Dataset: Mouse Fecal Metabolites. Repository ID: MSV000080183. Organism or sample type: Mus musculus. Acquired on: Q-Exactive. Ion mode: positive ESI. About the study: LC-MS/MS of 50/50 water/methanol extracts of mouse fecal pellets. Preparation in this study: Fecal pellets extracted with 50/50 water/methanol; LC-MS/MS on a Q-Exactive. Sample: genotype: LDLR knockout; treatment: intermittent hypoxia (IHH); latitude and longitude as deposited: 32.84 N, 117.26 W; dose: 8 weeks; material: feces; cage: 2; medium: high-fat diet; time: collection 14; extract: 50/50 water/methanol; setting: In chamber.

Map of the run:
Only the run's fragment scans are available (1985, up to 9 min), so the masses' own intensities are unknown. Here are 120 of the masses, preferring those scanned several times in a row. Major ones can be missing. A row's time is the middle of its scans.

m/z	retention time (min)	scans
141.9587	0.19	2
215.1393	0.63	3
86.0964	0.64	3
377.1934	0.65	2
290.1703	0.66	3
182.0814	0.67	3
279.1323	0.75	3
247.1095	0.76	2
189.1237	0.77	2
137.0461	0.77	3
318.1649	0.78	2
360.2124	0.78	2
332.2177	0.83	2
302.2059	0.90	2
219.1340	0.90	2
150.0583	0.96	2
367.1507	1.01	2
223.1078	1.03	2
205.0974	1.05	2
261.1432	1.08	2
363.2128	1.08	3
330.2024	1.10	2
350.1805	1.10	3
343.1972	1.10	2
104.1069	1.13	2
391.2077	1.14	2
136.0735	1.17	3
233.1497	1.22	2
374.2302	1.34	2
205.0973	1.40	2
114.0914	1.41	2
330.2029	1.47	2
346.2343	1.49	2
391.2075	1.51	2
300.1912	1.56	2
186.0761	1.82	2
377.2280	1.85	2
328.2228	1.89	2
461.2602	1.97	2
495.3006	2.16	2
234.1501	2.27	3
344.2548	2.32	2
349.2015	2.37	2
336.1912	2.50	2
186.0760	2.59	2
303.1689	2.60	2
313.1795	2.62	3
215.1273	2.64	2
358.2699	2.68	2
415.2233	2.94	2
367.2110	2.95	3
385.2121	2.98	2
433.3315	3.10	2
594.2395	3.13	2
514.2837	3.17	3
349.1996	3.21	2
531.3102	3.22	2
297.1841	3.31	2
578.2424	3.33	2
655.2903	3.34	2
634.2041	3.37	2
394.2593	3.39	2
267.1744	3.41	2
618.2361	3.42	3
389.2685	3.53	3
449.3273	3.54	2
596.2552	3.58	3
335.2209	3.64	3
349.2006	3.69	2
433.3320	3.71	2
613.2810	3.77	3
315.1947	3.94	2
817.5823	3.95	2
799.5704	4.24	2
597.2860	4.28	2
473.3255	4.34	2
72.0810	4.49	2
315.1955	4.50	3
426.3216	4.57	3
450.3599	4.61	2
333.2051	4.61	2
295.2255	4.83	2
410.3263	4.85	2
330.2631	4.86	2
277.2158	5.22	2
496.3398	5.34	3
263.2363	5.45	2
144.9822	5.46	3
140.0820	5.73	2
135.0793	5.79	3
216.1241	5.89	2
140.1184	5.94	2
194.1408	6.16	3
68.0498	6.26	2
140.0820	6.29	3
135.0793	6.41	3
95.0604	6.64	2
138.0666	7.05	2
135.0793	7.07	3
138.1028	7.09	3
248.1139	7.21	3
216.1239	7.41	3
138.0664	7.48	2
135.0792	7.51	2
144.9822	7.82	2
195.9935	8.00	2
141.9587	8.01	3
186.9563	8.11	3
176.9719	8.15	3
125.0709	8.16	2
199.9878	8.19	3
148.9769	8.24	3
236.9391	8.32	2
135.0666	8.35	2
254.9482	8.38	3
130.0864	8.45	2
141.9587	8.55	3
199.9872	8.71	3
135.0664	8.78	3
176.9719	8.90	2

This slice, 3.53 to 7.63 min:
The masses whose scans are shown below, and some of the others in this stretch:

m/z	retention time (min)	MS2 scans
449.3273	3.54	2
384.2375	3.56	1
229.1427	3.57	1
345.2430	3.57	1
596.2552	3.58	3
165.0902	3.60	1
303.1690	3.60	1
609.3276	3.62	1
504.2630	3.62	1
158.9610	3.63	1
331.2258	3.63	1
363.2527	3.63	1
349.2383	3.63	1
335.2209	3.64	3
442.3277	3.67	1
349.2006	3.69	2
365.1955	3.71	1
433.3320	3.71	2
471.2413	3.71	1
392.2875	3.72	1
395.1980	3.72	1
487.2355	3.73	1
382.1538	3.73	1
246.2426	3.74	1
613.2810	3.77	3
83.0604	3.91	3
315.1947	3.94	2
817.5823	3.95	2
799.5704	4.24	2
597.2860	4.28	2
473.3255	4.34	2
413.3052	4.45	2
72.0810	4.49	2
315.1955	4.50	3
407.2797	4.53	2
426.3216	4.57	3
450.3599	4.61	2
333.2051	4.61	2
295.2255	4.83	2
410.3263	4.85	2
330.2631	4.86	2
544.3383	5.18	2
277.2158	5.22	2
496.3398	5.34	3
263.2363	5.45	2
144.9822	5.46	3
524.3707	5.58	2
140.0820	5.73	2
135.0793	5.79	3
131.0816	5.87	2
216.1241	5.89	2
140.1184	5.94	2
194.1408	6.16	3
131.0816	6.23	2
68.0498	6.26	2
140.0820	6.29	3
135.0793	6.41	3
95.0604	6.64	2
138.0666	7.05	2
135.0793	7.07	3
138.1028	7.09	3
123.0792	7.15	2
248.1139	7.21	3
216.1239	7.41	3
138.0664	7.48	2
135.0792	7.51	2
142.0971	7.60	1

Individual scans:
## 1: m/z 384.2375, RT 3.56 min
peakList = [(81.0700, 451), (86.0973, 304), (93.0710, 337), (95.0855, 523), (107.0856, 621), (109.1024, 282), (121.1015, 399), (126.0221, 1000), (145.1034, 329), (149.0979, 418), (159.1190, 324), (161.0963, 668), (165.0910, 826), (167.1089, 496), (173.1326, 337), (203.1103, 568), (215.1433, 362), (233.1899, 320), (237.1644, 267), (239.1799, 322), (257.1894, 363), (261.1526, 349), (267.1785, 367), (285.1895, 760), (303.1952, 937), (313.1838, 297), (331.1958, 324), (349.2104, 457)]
Composition C20H34NO6+; not identified further.

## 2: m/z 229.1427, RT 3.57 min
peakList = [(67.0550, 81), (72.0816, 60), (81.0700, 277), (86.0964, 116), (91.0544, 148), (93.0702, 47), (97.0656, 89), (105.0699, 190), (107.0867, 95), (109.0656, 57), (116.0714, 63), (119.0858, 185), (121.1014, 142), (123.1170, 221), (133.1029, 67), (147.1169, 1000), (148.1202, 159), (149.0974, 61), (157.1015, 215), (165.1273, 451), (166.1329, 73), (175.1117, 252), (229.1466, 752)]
Mass differences fit 3 H2O to 175.1117, CH2O2 + H2O to 165.1273. Fragments with one fitting formula: 123.1170 C9H15+, 121.1014 C9H13+, 109.0656 C7H9O+, 107.0867 C8H11+, 97.0656 C6H9O+, 86.0964 C5H12N+, 81.0700 C6H9+, 72.0816 C4H10N+, 67.0550 C5H7+. No formula scored well. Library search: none.

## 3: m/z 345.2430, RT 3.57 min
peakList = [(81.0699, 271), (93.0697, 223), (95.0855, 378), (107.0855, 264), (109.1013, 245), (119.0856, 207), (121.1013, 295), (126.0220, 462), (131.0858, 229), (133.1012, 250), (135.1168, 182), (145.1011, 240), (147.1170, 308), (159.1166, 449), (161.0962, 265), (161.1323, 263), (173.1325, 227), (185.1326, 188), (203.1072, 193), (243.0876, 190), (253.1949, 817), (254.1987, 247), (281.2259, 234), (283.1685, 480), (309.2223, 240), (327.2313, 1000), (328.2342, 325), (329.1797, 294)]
Precursor ion composition C22H33O3+; no structure assigned.
Peak assignments: 81.0699 = C6H9+; 93.0697 = C7H9+; 95.0855 = C7H11+; 107.0855 = C8H11+; 109.1013 = C8H13+; 119.0856 = C9H11+; 121.1013 = C9H13+; 131.0858 = C10H11+; 133.1012 = C10H13+; 135.1168 = C10H15+; 145.1011 = C11H13+; 147.1170 = C11H15+; 159.1166 = C12H15+; 161.0962 = C11H13O+; 161.1323 = C12H17+; 173.1325 = C13H17+; 185.1326 = C14H17+; 203.1072 = C13H15O2+; 253.1949 = C19H25+ (loss of C3H8O3); 281.2259 = C21H29+ (loss of CH2O2 + H2O); 283.1685 = C19H23O2+; 309.2223 = C22H29O+ (loss of 2 H2O); 327.2313 = C22H31O2+ (loss of H2O)

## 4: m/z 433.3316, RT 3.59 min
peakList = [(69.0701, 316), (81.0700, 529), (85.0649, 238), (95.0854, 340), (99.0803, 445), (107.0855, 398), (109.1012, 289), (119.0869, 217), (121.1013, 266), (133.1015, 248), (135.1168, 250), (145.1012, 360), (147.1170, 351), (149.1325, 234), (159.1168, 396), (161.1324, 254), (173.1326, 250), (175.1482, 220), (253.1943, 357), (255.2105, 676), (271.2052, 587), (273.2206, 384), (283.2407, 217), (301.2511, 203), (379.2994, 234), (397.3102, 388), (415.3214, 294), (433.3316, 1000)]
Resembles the [M+H]+ spectrum of 24-oxocholesterol (LMST01010133) (CC(C)C(=O)CCC(C)C1CCC2C3CC=C4CC(O)CCC4(C)C3CCC12C, m/z 401.3414); the precursor differs by +O2. Ion C27H45O4+, neutral C27H44O4. The link is tentative.
Peak assignments: 69.0701 = C5H9+; 81.0700 = C6H9+; 95.0854 = C7H11+; 107.0855 = C8H11+; 109.1012 = C8H13+; 121.1013 = C9H13+; 133.1015 = C10H13+; 135.1168 = C10H15+; 145.1012 = C11H13+; 147.1170 = C11H15+; 149.1325 = C11H17+; 159.1168 = C12H15+; 161.1324 = C12H17+; 173.1326 = C13H17+; 175.1482 = C13H19+; 255.2105 = C19H27+; 271.2052 = C19H27O+; 273.2206 = C19H29O+; 283.2407 = C21H31+; 397.3102 = C27H41O2+ (loss of 2 H2O); 415.3214 = C27H43O3+ (loss of H2O); 433.3316 = C27H45O4+ (precursor)

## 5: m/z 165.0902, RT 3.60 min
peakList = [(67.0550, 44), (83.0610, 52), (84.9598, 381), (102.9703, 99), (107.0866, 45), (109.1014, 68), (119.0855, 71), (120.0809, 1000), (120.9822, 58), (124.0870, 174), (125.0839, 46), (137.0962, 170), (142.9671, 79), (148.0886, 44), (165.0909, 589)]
Mass differences fit CO to 137.0962. Fragments with one fitting formula: 120.0809 C8H10N+, 119.0855 C9H11+, 109.1014 C8H13+. Possible markers: 120.0809 (phenylalanine immonium). No formula scored well. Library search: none.

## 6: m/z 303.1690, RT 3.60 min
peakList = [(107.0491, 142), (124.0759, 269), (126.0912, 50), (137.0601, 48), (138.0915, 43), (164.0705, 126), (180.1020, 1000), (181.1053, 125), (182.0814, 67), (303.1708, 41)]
C17H23N2O3+; most likely C17H22N2O3 as [M+H]+. No structure assigned. Confidence 0.71.
Peak assignments: 107.0491 = C7H7O+; 124.0759 = C7H10NO+; 126.0912 = C7H12NO+; 137.0601 = C8H9O2+; 138.0915 = C8H12NO+; 164.0705 = C9H10NO2+; 180.1020 = C10H14NO2+; 182.0814 = C9H12NO3+; 303.1708 = C17H23N2O3+ (precursor)

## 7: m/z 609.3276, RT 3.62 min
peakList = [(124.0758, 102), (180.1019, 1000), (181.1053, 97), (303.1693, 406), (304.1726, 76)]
Ion formula probably C33H45N4O7+. Confidence 0.87. Class: Tetrapyrroles and derivatives.
Peak assignments: 124.0758 = C7H10NO+; 180.1019 = C10H14NO2+; 303.1693 = C17H23N2O3+

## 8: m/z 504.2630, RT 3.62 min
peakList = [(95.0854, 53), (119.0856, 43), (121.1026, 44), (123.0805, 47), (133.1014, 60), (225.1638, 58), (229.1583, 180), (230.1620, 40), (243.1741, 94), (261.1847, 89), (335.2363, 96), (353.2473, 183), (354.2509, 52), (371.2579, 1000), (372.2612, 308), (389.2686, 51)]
Composition C24H42NO8S+; not identified further.

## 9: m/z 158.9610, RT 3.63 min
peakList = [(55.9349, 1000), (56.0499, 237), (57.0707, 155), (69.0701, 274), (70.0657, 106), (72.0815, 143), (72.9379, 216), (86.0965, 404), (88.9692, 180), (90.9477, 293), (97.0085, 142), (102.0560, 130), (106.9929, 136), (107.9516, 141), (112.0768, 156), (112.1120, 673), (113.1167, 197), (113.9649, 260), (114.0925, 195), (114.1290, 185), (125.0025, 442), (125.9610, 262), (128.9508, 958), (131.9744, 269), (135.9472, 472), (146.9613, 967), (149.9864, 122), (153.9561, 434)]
Probably not a sample metabolite as such: iron adduct ion, FeC3H5NO3+. Confidence 0.97.

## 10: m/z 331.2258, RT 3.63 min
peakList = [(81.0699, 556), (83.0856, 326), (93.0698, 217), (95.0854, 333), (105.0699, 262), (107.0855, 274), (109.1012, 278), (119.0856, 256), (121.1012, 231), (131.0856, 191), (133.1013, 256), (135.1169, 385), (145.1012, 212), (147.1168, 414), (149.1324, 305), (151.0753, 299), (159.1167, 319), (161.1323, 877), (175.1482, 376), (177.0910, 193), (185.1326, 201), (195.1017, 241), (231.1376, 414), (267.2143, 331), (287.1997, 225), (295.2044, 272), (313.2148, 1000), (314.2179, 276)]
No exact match. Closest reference: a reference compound, CC(CC(=O)O)C1CCC2C3CC(O)C4CC(O)CCC4(C)C3CCC12C ([M+H-H2O]+ 361.2737), shifted by -30.0470 (-C2H6). Ion formula C21H31O3+. Treat the relationship as a lead only.
Peak assignments: 95.0854 = C7H11+; 105.0699 = C8H9+; 107.0855 = C8H11+; 109.1012 = C8H13+; 119.0856 = C9H11+; 121.1012 = C9H13+; 131.0856 = C10H11+; 133.1013 = C10H13+; 135.1169 = C10H15+; 145.1012 = C11H13+; 147.1168 = C11H15+; 149.1324 = C11H17+; 151.0753 = C9H11O2+; 159.1167 = C12H15+; 161.1323 = C12H17+; 175.1482 = C13H19+; 177.0910 = C11H13O2+; 185.1326 = C14H17+; 231.1376 = C15H19O2+; 287.1997 = C19H27O2+ (loss of C2H4O); 295.2044 = C21H27O+ (loss of 2 H2O); 313.2148 = C21H29O2+ (loss of H2O)

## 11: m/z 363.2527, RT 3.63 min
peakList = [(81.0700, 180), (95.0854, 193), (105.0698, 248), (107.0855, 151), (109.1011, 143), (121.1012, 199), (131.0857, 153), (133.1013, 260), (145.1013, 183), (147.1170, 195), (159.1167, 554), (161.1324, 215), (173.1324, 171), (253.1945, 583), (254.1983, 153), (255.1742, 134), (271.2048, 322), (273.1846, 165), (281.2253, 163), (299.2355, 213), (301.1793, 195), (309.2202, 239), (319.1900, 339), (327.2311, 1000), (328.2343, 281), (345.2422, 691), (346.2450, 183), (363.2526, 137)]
Composition C22H35O4+; not identified further. Confidence 1.00. Class: Steroids and steroid derivatives.
Peak assignments: 81.0700 = C6H9+; 95.0854 = C7H11+; 105.0698 = C8H9+; 107.0855 = C8H11+; 109.1011 = C8H13+; 121.1012 = C9H13+; 131.0857 = C10H11+; 133.1013 = C10H13+; 145.1013 = C11H13+; 147.1170 = C11H15+; 159.1167 = C12H15+; 161.1324 = C12H17+; 173.1324 = C13H17+; 253.1945 = C19H25+; 271.2048 = C19H27O+ (loss of C3H8O3); 273.1846 = C18H25O2+ (loss of C4H10O2); 281.2253 = C21H29+; 299.2355 = C21H31O+ (loss of CH2O2 + H2O); 301.1793 = C19H25O3+; 309.2202 = C22H29O+ (loss of 3 H2O); 319.1900 = C19H27O4+ (loss of C3H8); 327.2311 = C22H31O2+ (loss of 2 H2O); 345.2422 = C22H33O3+ (loss of H2O); 363.2526 = C22H35O4+ (precursor)

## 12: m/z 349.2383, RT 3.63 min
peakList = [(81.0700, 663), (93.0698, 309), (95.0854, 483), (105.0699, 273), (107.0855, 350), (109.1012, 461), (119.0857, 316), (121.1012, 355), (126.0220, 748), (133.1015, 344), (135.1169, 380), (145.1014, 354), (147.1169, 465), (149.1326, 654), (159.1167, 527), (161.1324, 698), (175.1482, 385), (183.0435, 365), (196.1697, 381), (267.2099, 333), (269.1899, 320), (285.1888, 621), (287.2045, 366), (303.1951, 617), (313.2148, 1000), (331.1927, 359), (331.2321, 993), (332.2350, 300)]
C21H33O4+; most likely C21H32O4 as [M+H]+. No structure assigned. Confidence 0.71.
Candidates for C21H32O4 [M+H]+, with the chance of each: Alfadolone, CC12CC(=O)C3C(CCC4CC(O)CCC43C)C1CCC2C(=O)CO, p=0.38; CC(=O)C1(O)CCC2C3CCC4CC(O)CCC4(C)C3C(=O)CC21C, p=0.10; none of these, p=0.52
Peak assignments: 81.0700 = C6H9+; 93.0698 = C7H9+; 95.0854 = C7H11+; 105.0699 = C8H9+; 107.0855 = C8H11+; 109.1012 = C8H13+; 119.0857 = C9H11+; 121.1012 = C9H13+; 133.1015 = C10H13+; 135.1169 = C10H15+; 145.1014 = C11H13+; 147.1169 = C11H15+; 149.1326 = C11H17+; 159.1167 = C12H15+; 161.1324 = C12H17+; 175.1482 = C13H19+; 267.2099 = C20H27+; 269.1899 = C19H25O+; 303.1951 = C19H27O3+ (loss of C2H6O); 313.2148 = C21H29O2+ (loss of 2 H2O)

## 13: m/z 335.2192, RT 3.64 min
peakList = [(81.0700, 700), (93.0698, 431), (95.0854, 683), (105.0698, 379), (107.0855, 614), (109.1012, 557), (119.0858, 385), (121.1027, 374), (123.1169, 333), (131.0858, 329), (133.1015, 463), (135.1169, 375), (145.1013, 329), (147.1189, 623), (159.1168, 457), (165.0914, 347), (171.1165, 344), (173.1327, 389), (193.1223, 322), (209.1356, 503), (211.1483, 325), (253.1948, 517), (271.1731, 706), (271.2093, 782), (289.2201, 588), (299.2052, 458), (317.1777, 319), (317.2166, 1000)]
Ion formula probably C20H31O4+.

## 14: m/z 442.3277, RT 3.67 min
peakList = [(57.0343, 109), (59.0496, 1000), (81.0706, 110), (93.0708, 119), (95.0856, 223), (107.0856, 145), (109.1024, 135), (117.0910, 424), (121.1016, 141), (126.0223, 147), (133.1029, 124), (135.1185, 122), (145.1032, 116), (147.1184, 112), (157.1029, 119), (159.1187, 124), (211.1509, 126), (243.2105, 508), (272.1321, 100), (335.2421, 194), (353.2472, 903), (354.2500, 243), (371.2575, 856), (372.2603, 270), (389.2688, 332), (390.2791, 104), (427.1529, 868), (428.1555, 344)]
Ion formula probably C23H44N3O5+. The call may need more than this one scan.

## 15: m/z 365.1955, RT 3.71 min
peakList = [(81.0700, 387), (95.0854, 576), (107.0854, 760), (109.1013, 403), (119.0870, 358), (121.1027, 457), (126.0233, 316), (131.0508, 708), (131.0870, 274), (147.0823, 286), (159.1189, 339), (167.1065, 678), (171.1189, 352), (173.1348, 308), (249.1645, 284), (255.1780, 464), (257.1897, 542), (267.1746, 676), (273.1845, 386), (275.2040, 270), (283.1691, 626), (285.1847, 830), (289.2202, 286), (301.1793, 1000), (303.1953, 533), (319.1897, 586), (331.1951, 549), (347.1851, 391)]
Mass differences fit H2O to 347.1851, CH2O2 to 319.1897, CH2O2 + H2O to 301.1793. Fragments with one fitting formula: 109.1013 C8H13+, 107.0854 C8H11+, 95.0854 C7H11+, 81.0700 C6H9+. No formula scored well. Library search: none.

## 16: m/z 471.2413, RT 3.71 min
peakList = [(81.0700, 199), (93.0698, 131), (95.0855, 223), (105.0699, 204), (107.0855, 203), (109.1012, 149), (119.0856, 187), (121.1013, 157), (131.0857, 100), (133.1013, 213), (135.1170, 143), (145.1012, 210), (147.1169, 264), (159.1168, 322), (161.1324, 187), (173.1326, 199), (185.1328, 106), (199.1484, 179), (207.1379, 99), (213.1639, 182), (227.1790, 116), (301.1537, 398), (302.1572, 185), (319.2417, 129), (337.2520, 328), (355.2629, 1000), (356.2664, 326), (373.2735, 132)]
Ion formula probably C24H39O7S+. Confidence 0.74. Class: Steroids and steroid derivatives.
Peak assignments: 81.0700 = C6H9+; 93.0698 = C7H9+; 95.0855 = C7H11+; 105.0699 = C8H9+; 107.0855 = C8H11+; 109.1012 = C8H13+; 119.0856 = C9H11+; 121.1013 = C9H13+; 131.0857 = C10H11+; 133.1013 = C10H13+; 135.1170 = C10H15+; 145.1012 = C11H13+; 147.1169 = C11H15+; 159.1168 = C12H15+; 161.1324 = C12H17+; 173.1326 = C13H17+; 185.1328 = C14H17+; 199.1484 = C15H19+; 207.1379 = C13H19O2+; 213.1639 = C16H21+; 227.1790 = C17H23+; 373.2735 = C24H37O3+ (loss of H2O4S)

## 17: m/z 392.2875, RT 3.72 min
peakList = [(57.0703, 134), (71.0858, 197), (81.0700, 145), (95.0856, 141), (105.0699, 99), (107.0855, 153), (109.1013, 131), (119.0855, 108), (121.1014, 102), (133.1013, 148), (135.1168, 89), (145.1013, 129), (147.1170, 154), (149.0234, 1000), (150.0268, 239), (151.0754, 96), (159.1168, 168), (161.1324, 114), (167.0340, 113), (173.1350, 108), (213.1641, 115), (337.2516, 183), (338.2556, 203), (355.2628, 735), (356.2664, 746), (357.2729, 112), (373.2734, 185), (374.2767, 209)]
Composition C24H39O4+; not identified further. Confidence 0.97. Class: Steroids and steroid derivatives. What was isolated is the M+1 isotope of that ion.

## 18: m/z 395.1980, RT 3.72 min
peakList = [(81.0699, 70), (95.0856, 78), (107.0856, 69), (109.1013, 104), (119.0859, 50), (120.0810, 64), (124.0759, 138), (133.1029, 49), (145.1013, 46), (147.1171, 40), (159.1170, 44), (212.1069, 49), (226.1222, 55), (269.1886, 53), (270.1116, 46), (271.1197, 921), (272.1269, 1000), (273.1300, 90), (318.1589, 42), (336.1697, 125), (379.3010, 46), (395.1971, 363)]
Ion formula probably C23H27N2O4+. Confidence 0.81.
Peak assignments: 81.0699 = C6H9+; 95.0856 = C7H11+; 107.0856 = C8H11+; 109.1013 = C8H13+; 119.0859 = C9H11+; 120.0810 = C8H10N+; 124.0759 = C7H10NO+; 145.1013 = C11H13+; 147.1171 = C11H15+; 159.1170 = C12H15+; 212.1069 = C14H14NO+; 226.1222 = C15H16NO+; 269.1886 = C19H25O+; 270.1116 = C16H16NO3+; 271.1197 = C16H17NO3+•; 272.1269 = C16H18NO3+; 336.1697 = C22H24O3+•; 395.1971 = C23H27N2O4+ (precursor)

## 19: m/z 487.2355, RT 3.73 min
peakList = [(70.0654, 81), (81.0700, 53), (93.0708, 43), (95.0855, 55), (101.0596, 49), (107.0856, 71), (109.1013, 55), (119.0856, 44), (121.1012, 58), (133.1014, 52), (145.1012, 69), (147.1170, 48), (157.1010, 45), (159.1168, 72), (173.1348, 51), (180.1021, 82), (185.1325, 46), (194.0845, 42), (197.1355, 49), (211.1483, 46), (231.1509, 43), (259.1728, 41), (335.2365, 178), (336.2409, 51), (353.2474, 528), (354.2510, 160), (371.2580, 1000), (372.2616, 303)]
Ion formula probably C24H39O8S+. This scan alone may not settle the call.

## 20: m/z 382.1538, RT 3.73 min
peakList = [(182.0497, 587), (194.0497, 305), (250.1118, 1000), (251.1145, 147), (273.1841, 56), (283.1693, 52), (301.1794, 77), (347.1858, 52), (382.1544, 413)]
Likely CSc1nc(NCC=C(C)C)c2ncn(C3OC(CO)C(O)C3O)c2n1 (C16H23N5O4S, [M+H]+). Confidence 0.73. Class: Purine nucleosides.
Candidates for C16H23N5O4S [M+H]+, with the chance of each: CSc1nc(NCC=C(C)C)c2ncn(C3OC(CO)C(O)C3O)c2n1, p=0.73; none of these, p=0.27
Peak assignments: 182.0497 = C6H8N5S+; 194.0497 = C7H8N5S+; 250.1118 = C11H16N5S+ (piece *n1cnc2c(NCC=C(C)C)nc(SC)nc21); 382.1544 = C16H24N5O4S+ (precursor)

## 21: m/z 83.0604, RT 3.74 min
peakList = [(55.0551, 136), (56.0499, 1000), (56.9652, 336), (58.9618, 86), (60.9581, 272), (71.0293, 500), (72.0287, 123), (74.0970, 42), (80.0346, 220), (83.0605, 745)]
Composition C4H7N2+; not identified further. This scan alone may not settle the call.

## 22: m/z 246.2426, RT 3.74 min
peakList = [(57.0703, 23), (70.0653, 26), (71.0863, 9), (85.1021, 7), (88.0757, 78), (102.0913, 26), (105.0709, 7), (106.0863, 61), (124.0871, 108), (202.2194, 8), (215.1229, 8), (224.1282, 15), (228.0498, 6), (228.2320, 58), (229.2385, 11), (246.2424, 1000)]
Composition C14H32NO2+; not identified further. Confidence 1.00. Class: Fatty Acyls.
Peak assignments: 57.0703 = C4H9+; 71.0863 = C5H11+; 85.1021 = C6H13+; 228.2320 = C14H30NO+ (loss of H2O); 246.2424 = C14H32NO2+ (precursor)

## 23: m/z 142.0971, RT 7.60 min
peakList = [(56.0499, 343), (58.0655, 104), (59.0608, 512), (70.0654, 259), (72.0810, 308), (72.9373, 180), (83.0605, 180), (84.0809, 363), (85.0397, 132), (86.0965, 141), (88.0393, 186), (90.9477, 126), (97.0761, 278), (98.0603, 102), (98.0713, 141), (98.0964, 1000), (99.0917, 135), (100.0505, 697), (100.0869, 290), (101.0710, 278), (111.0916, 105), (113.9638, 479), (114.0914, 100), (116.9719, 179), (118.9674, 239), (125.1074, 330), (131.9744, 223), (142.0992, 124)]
Composition C6H12N3O+; not identified further. Confidence 0.98.
Peak assignments: 56.0499 = C3H6N+ (loss of C3H6N2O); 58.0655 = C3H8N+ (loss of C3H4N2O); 59.0608 = C2H7N2+ (loss of C4H5NO); 70.0654 = C4H8N+ (loss of C2H4N2O); 72.0810 = C4H10N+ (loss of C2H2N2O); 83.0605 = C4H7N2+ (loss of C2H5NO); 84.0809 = C5H10N+ (loss of CH2N2O); 85.0397 = C3H5N2O+ (loss of C3H7N); 86.0965 = C5H12N+ (loss of CN2O); 97.0761 = C5H9N2+ (loss of CH3NO); 98.0603 = C5H8NO+ (loss of CH4N2); 98.0713 = C4H8N3+ (loss of C2H4O); 99.0917 = C5H11N2+ (loss of HNCO); 100.0505 = C3H6N3O+ (loss of C3H6); 100.0869 = C4H10N3+ (loss of C2H2O); 101.0710 = C4H9N2O+ (loss of C2H3N)

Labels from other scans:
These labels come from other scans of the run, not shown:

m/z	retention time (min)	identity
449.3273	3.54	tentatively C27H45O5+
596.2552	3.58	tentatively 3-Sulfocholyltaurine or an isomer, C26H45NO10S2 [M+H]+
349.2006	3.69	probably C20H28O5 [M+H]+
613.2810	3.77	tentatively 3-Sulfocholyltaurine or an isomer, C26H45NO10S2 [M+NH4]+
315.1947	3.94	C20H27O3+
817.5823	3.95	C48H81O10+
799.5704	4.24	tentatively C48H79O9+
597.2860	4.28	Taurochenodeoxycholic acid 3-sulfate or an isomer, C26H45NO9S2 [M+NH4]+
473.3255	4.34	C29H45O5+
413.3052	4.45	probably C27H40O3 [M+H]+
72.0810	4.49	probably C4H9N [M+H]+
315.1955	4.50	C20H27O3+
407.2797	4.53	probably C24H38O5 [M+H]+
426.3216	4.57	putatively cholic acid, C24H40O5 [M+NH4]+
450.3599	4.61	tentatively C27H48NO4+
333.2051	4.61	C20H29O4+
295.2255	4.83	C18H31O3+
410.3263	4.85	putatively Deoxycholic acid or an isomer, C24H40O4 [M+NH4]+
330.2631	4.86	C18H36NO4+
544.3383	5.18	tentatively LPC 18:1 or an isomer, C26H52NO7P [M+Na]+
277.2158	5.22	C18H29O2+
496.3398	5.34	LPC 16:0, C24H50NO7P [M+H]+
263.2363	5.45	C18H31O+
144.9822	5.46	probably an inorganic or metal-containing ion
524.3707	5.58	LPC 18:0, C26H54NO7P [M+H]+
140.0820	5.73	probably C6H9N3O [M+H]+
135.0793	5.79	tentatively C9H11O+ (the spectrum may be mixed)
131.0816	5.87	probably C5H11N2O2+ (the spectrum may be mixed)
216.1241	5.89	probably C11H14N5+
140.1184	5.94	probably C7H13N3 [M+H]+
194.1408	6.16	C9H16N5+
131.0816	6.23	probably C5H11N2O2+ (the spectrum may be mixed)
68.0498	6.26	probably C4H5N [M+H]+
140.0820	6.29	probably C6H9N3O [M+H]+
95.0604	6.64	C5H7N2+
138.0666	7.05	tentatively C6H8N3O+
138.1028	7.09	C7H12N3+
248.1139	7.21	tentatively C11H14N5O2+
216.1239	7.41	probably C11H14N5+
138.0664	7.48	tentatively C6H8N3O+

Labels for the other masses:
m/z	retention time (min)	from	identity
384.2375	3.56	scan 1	probably C20H34NO6+
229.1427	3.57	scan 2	unlabelled
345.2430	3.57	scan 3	C22H33O3+
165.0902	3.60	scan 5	unlabelled
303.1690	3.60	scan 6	probably C17H22N2O3 [M+H]+
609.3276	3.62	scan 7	tentatively C33H45N4O7+
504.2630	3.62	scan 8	probably C24H42NO8S+
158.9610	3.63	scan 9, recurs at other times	probably an iron adduct ion (perhaps background, or a peak's tail)
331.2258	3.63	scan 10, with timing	probably [M+H-H2O]+ of the molecule that gives 349.2383 (C21H32O4)
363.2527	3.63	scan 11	C22H35O4+
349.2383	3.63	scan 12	probably C21H32O4 [M+H]+
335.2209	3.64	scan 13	tentatively C20H31O4+
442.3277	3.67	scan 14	tentatively C23H44N3O5+
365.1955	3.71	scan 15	unlabelled
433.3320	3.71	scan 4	probably C27H44O4 [M+H]+
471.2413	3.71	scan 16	tentatively C24H39O7S+
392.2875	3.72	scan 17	perhaps an isotope peak of C24H39O4+
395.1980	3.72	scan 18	tentatively C23H27N2O4+
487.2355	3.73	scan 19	tentatively C24H39O8S+
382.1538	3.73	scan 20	likely CSc1nc(NCC=C(C)C)c2ncn(C3OC(CO)C(O)C3O)c2n1, C16H23N5O4S [M+H]+
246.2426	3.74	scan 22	C14H32NO2+
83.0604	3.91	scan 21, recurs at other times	probably C4H7N2+ (perhaps background, or a peak's tail)
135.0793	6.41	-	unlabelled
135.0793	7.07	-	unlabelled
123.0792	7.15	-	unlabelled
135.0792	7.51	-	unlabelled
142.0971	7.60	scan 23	C6H12N3O+

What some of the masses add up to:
- At 3.63 min, 2 masses probably come from one molecule, C21H32O4: 349.2383 [M+H]+ and 331.2258 [M+H-H2O]+.